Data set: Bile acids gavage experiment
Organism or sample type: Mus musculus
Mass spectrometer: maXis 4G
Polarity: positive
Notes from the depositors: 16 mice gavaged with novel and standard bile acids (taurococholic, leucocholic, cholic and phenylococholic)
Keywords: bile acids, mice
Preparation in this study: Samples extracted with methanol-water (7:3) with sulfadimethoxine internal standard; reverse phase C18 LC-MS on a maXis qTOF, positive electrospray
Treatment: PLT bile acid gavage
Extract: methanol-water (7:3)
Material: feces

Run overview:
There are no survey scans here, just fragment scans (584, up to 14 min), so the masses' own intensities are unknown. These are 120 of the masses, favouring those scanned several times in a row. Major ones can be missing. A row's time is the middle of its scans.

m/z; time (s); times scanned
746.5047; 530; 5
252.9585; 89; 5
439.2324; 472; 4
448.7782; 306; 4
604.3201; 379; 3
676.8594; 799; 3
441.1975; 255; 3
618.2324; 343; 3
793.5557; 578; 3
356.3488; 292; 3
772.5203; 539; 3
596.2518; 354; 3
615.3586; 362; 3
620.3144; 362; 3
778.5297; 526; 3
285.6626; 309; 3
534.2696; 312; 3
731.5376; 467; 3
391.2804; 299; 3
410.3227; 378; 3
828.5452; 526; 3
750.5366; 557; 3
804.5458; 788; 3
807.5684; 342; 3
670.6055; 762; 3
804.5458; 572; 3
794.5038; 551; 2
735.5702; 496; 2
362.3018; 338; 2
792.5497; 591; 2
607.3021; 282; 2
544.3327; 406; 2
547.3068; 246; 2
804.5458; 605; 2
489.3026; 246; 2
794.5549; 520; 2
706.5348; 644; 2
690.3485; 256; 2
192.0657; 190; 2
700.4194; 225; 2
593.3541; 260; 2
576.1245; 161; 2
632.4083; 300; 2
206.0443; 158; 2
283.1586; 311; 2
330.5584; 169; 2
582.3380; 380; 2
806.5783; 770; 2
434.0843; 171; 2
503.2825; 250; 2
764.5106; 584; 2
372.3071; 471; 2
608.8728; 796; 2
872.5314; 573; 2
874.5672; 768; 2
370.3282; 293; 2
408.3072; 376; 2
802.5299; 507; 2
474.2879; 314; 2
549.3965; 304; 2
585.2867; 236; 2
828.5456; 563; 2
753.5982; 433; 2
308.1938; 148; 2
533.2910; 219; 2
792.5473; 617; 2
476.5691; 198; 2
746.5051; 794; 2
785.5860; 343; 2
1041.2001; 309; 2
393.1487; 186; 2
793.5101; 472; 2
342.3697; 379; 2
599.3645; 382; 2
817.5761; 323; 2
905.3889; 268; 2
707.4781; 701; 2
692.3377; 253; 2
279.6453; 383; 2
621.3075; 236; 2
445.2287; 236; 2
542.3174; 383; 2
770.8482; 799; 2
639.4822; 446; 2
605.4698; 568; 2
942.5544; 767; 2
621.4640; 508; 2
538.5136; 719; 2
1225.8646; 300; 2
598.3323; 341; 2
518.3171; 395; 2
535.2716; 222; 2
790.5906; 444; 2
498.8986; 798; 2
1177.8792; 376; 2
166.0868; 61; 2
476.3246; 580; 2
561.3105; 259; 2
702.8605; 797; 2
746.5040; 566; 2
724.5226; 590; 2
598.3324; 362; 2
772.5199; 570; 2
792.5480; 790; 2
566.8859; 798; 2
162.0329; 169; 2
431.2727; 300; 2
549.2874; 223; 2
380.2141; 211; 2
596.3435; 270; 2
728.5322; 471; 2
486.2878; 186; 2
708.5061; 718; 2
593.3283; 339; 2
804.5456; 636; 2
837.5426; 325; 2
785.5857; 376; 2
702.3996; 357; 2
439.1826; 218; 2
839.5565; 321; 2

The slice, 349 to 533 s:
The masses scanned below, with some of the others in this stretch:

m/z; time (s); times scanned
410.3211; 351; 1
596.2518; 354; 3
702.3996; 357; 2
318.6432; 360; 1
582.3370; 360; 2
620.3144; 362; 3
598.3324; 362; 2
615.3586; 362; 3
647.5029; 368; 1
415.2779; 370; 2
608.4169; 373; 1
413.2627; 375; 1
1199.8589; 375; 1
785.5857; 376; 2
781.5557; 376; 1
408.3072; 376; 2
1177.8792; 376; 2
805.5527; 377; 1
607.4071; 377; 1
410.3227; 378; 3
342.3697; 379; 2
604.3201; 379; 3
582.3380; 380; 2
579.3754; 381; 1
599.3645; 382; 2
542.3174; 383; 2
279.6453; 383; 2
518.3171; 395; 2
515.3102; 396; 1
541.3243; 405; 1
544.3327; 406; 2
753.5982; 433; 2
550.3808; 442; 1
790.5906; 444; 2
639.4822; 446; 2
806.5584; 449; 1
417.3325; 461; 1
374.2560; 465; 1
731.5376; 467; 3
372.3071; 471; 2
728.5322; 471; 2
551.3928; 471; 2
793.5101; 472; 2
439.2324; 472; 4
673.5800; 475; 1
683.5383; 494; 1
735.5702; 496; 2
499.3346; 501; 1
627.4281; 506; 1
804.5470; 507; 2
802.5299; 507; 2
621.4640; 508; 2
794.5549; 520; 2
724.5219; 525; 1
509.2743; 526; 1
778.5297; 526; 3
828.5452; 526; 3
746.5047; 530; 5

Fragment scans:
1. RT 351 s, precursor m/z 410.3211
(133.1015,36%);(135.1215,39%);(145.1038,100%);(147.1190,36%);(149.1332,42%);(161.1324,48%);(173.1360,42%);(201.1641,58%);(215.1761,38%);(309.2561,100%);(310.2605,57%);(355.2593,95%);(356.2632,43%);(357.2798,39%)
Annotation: Ion formula probably C24H44NO4+. Some main peaks are unassigned, so the spectrum may be mixed.

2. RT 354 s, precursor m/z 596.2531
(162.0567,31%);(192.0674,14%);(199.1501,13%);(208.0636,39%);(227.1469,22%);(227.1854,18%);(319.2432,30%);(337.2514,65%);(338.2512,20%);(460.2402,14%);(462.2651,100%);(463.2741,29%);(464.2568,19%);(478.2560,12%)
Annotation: Tentatively 3-Sulfocholyltaurine, CC(CCC(=O)NCCS(=O)(=O)O)C1CCC2C3C(O)CC4CC(OS(=O)(=O)O)CCC4(C)C3CC(O)C12C or a related isomer (C26H45NO10S2, [M+H]+). Estimated probability 0.51. Likely class: Steroids and steroid derivatives.
Annotated peaks: 208.0636: C7H14NO4S+ | 227.1469: C13H23OS+ | 319.2432: C24H31+ | 337.2514: C24H33O+ | 338.2512: C20H36NOS+ | 463.2741: C23H43O7S+ | 478.2560: C26H38O8+•
Candidates for C26H45NO10S2 [M+H]+, with the chance of each: 3-Sulfocholyltaurine, CC(CCC(=O)NCCS(=O)(=O)O)C1CCC2C3C(O)CC4CC(OS(=O)(=O)O)CCC4(C)C3CC(O)C12C, p=0.36 | CC(CCC(=O)NCCS(=O)(=O)O)C1CCC2C3C(O)CC4CC(O)CCC4(C)C3CC(OS(=O)(=O)O)C12C (in silico), p=0.07 | CC(CCC(=O)NCCS(=O)(=O)O)C1CCC2C3C(OS(=O)(=O)O)CC4CC(O)CCC4(C)C3CC(O)C12C, p=0.06 | not listed, p=0.51

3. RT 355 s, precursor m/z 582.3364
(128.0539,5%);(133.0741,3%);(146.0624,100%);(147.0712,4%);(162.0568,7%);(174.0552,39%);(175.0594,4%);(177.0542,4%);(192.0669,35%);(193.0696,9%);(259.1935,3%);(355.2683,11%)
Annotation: Ion formula probably C34H48NO7+. Some main peaks are unassigned, so the spectrum may be mixed.

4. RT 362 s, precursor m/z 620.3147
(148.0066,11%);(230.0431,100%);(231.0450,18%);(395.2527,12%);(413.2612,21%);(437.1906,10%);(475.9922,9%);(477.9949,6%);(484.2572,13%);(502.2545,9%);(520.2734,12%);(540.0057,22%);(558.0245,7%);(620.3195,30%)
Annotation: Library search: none. Ranked ion formulas (unconfirmed): C29H51NO11P+ 0.08.

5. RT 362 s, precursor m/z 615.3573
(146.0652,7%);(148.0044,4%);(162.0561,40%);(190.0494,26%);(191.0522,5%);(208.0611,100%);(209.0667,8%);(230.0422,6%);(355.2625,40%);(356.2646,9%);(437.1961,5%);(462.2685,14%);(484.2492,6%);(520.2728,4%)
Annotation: Ion formula probably C34H51N2O8+. Estimated probability 0.65. Likely class: Steroids and steroid derivatives.
Annotated peaks: 162.0561: C9H8NO2+ | 190.0494: C10H8NO3+ | 208.0611: C10H10NO4+ | 484.2492: C31H34NO4+ | 520.2728: C31H38NO6+

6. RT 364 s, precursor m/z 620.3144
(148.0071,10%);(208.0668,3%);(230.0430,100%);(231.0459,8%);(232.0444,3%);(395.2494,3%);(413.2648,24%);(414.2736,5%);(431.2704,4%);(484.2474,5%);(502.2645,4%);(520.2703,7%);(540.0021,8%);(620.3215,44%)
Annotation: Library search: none. Ranked ion formulas (unconfirmed): C29H51NO11P+ 0.13.

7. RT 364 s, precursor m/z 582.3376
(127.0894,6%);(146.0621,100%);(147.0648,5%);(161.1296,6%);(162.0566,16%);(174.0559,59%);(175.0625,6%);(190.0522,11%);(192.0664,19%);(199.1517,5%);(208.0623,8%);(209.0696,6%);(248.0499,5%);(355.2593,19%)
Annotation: The ion is C34H48NO7+. This scan alone may not settle the call. Some main peaks are unassigned, so the spectrum may be mixed.

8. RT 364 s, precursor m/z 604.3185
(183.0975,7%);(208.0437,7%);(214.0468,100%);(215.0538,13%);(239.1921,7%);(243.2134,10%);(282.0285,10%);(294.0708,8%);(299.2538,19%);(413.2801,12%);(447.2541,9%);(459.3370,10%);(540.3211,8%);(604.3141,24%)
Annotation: Ion formula probably C34H47NNaO7+. This ion alone may not settle the call. Estimated probability 0.66.
Annotated peaks: 208.0437: C4H11NNaO7+ | 214.0468: C10H9NNaO3+ | 413.2801: C28H38NaO+

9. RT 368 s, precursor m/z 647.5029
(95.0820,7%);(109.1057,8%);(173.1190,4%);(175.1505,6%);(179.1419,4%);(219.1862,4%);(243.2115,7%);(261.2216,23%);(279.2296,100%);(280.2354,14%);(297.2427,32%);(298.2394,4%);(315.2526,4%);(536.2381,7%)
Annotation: Ion formula probably C36H71O9+. This scan alone may not settle the call.

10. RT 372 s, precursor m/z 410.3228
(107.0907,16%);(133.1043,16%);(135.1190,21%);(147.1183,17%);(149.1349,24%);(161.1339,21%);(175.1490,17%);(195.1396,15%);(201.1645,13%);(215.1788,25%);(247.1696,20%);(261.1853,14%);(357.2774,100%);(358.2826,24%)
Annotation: Likely formula C24H40O4 ([M+NH4]+, ion C24H44NO4+). Estimated probability 0.77. Likely class: Steroids and steroid derivatives.
Annotated peaks: 147.1183: C11H15+ | 161.1339: C12H17+ | 175.1490: C13H19+ | 195.1396: C12H19O2+ | 201.1645: C15H21+ | 215.1788: C16H23+ | 357.2774: C24H37O2+ loss of 2 H2O + NH3
Candidates for C24H40O4 [M+NH4]+, with the chance of each: Deoxycholic acid, CC(CCC(=O)O)C1CCC2C3CCC4CC(O)CCC4(C)C3CC(O)C12C, p=0.07 | ChenoDeoxyCholic acid, CC(CCC(=O)O)C1CCC2C3C(O)CC4CC(O)CCC4(C)C3CCC12C, p=0.03 | not listed, p=0.90

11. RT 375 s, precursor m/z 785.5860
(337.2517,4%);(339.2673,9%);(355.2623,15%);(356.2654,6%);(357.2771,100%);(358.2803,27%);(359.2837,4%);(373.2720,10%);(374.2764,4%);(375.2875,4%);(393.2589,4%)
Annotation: Elutes with scan 10, and together they fit one molecule, C24H40O4, as [M+NH4]+ there and [2M+H]+ here. So this ion is probably C48H81O8+.
Annotated peaks: 337.2517: C24H33O+ | 339.2673: C24H35O+ | 355.2623: C24H35O2+ | 357.2771: C24H37O2+ | 373.2720: C24H37O3+ | 375.2875: C24H39O3+

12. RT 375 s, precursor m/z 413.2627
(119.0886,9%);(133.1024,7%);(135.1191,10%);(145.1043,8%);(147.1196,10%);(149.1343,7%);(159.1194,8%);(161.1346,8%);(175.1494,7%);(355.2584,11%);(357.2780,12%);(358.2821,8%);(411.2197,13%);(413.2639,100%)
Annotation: The ion is C24H38NaO4+.

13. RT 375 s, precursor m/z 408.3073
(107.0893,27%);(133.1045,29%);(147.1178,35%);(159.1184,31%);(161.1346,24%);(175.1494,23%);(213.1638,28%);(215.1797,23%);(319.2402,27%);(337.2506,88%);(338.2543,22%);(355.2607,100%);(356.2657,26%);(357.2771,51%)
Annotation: The ion is C24H42NO4+. This scan alone may not settle the call.

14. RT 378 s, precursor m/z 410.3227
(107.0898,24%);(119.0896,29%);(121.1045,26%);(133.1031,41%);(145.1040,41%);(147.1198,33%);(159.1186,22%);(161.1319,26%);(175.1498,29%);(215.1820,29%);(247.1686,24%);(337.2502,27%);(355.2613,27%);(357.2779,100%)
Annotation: Ion formula probably C24H44NO4+. This scan alone may not settle the call. Some main peaks are unassigned, so the spectrum may be mixed.

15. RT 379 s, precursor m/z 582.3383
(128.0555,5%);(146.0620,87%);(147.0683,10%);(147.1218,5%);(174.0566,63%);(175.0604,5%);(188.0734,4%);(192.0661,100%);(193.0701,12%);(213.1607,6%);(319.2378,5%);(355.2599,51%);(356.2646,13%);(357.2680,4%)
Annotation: The ion is C34H48NO7+. This scan alone may not settle the call.

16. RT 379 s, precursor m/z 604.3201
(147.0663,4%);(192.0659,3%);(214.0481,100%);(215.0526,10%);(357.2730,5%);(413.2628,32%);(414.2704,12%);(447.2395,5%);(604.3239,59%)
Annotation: Ion formula probably C34H47NNaO7+. Estimated probability 0.64.
Annotated peaks: 147.0663: C6H11O4+ | 214.0481: C10H9NNaO3+ | 604.3239: C34H47NNaO7+ precursor
Candidates for C34H47NO7 [M+Na]+, with the chance of each: CC(CCC(=O)O)C1CCC2C3C(O)CC4CC(OC(=O)CC5C(=O)Nc6ccccc65)CCC4(C)C3CC(O)C12C (in silico), p=0.23 | not listed, p=0.77

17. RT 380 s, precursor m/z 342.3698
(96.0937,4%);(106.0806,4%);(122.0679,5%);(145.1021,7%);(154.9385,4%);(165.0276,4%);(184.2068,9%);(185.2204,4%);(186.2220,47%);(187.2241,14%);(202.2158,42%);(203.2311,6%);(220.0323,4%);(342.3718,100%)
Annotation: Ion formula probably C22H48NO+. This scan alone may not settle the call. Estimated probability 0.75.
Annotated peaks: 184.2068: C12H26N+ | 186.2220: C12H28N+ | 202.2158: C12H28NO+ | 342.3718: C22H48NO+ precursor

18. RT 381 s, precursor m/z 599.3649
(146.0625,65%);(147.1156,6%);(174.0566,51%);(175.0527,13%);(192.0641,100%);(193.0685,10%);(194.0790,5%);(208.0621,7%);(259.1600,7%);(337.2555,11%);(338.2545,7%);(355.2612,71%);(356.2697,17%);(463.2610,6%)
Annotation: Likely formula C34H47NO7 ([M+NH4]+, ion C34H51N2O7+). Estimated probability 0.93. Likely class: Steroids and steroid derivatives.
Annotated peaks: 174.0566: C10H8NO2+ | 208.0621: C10H10NO4+ | 337.2555: C24H33O+ | 338.2545: C16H36NO6+
Candidates for C34H47NO7 [M+NH4]+, with the chance of each: CC(CCC(=O)O)C1CCC2C3C(O)CC4CC(OC(=O)CC5C(=O)Nc6ccccc65)CCC4(C)C3CC(O)C12C (in silico), p=0.15 | not listed, p=0.85

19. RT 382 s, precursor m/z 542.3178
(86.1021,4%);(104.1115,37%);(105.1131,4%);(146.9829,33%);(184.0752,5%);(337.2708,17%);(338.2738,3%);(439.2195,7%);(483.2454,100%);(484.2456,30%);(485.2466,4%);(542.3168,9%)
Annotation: Likely formula C26H50NO7P ([M+Na]+, ion C26H50NNaO7P+). Estimated probability 0.99. Likely class: Glycerophospholipids.
Annotated peaks: 146.9829: C2H5NaO4P+ | 184.0752: C12H10NO+ | 337.2708: C19H38NaO3+ | 439.2195: C21H37NaO6P+ | 483.2454: C23H41NaO7P+ loss of C3H9N | 484.2456: C22H40NNaO7P+ loss of C4H10 | 542.3168: C26H50NNaO7P+ precursor

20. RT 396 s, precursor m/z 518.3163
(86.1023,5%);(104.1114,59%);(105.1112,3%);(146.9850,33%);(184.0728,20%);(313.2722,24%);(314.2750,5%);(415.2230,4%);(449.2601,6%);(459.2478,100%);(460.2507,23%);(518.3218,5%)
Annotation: [M+Na]+ of LPC 16:0, C24H50NO7P. Estimated probability 0.95.
Annotated peaks: 146.9850: C4H4O4P+ | 313.2722: C19H37O3+ | 415.2230: C19H37NaO6P+ | 459.2478: C21H41NaO7P+ loss of C3H9N | 518.3218: C24H50NNaO7P+ precursor

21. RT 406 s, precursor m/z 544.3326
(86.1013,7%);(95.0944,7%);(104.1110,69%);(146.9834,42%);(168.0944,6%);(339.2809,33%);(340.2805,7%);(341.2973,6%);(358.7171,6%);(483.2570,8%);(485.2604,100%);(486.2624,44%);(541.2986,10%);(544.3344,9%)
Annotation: The ion is C26H52NNaO7P+. This scan alone may not settle the call.

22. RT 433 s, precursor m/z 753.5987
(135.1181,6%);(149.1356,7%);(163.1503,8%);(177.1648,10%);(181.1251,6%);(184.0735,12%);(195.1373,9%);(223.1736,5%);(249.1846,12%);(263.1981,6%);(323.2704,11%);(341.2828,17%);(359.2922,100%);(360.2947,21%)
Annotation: The ion is C48H81O6+. Estimated probability 1.00. Likely class: Steroids and steroid derivatives.
Annotated peaks: 135.1181: C10H15+ | 177.1648: C13H21+ | 195.1373: C12H19O2+ | 249.1846: C16H25O2+ | 341.2828: C24H37O+ | 359.2922: C24H39O2+

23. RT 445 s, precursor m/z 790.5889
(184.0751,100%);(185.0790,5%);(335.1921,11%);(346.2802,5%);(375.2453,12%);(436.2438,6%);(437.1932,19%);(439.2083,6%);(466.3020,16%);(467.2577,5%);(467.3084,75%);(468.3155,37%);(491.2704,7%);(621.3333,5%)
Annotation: Tentatively the lipid PS O-37:1 (C43H84NO9P, [M+H]+). Estimated probability 0.58.
Annotated peaks: 436.2438: C20H39NO7P+ | 437.1932: C19H34O9P+ | 439.2083: C19H36O9P+

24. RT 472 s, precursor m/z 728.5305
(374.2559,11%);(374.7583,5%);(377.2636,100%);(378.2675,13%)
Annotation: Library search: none. Ranked ion formulas (unconfirmed): C37H80NO8P2+ 0.12.

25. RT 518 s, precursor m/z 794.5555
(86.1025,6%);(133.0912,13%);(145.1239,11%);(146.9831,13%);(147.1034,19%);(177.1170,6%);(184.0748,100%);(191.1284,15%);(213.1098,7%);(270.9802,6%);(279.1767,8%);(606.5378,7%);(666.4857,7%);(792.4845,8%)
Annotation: Ion formula probably C45H79NO8P+.

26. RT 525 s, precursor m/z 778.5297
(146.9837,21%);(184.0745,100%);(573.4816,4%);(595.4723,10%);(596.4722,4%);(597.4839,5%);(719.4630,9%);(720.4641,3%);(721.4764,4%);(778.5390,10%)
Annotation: [M+H]+ of PC 36:6, C44H76NO8P. Estimated probability 0.99.
Annotated peaks: 146.9837: C4H4O4P+ | 184.0745: C5H15NO4P+ | 719.4630: C41H68O8P+ loss of C3H9N | 778.5390: C44H77NO8P+ precursor

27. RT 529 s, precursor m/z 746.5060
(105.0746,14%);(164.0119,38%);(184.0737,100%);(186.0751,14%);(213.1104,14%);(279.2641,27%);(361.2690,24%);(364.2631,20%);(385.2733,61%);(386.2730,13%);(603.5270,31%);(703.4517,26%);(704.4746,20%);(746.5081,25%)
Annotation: The ion is C41H74NNaO7P+. Estimated probability 0.94. Likely class: Glycerophospholipids. This ion alone may not settle the call.
Annotated peaks: 213.1104: C9H18NaO4+ | 703.4517: C38H67NNaO7P+• | 704.4746: C39H70NaO7P+• | 746.5081: C41H74NNaO7P+ precursor

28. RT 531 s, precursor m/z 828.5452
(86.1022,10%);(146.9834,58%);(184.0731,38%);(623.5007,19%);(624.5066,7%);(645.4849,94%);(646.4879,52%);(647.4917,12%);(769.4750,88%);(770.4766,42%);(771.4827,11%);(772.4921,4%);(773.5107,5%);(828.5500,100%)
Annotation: The ion is C46H80NNaO8P+. Estimated probability 0.98. Likely class: Glycerophospholipids.
Annotated peaks: 146.9834: C4H4O4P+ | 769.4750: C43H71NaO8P+ loss of C3H9N | 828.5500: C46H80NNaO8P+ precursor

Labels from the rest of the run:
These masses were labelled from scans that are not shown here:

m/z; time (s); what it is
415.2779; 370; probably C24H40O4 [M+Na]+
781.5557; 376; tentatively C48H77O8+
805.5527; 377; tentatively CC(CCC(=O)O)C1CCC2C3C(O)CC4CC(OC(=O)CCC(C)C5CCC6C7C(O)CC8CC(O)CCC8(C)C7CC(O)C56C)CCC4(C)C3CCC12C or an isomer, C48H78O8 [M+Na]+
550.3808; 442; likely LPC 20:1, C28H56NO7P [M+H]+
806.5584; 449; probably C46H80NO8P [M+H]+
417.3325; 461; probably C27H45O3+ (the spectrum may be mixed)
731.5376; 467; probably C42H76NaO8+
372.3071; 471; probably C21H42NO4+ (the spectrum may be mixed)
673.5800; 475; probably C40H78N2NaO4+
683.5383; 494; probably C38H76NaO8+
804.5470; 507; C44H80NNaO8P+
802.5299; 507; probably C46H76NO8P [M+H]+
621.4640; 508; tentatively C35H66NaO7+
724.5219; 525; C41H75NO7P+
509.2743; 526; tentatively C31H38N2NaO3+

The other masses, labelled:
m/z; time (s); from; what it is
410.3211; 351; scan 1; tentatively C24H44NO4+ (the spectrum may be mixed)
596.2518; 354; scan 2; tentatively 3-Sulfocholyltaurine or an isomer, C26H45NO10S2 [M+H]+
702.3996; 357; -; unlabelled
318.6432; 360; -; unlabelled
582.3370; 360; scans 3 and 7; tentatively C34H48NO7+ (the spectrum may be mixed)
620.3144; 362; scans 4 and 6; unlabelled
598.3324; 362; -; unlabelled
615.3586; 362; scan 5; tentatively C34H51N2O8+
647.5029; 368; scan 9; tentatively C36H71O9+
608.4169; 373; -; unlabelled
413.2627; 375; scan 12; probably C24H38NaO4+
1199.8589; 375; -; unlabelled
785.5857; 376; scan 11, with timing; probably [2M+H]+ of the molecule that gives 410.3227 (C24H40O4)
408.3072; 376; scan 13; probably C24H42NO4+
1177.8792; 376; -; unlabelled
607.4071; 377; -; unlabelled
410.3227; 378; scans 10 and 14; probably C24H40O4 [M+NH4]+
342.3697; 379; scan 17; tentatively C22H48NO+
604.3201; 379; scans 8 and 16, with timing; probably [M+Na]+ of the molecule that gives 599.3645 (C34H47NO7)
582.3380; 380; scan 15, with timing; probably [M+H]+ of the molecule that gives 599.3645 (C34H47NO7)
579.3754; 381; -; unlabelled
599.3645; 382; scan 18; probably C34H47NO7 [M+NH4]+
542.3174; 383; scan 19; probably C26H50NO7P [M+Na]+
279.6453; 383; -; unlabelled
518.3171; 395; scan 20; LPC 16:0, C24H50NO7P [M+Na]+
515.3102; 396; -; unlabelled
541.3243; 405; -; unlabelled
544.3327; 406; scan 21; probably C26H52NNaO7P+
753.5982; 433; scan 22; C48H81O6+
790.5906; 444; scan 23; tentatively PS O-37:1, C43H84NO9P [M+H]+
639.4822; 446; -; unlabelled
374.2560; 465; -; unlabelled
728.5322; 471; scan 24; unlabelled
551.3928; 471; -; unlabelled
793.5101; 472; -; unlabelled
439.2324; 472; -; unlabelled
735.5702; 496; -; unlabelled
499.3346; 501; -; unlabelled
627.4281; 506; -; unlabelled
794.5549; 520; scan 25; perhaps an isotope peak of C45H79NO8P+
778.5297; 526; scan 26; PC 36:6, C44H76NO8P [M+H]+
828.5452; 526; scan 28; C46H80NNaO8P+
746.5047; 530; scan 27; probably C41H74NNaO7P+

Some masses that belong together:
- At 378 s, 2 masses probably come from one molecule, C24H40O4: 410.3227 [M+NH4]+ and 785.5857 [2M+H]+.
- At 382 s, 3 masses probably come from one molecule, C34H47NO7: 599.3645 [M+NH4]+, 582.3380 [M+H]+ and 604.3201 [M+Na]+.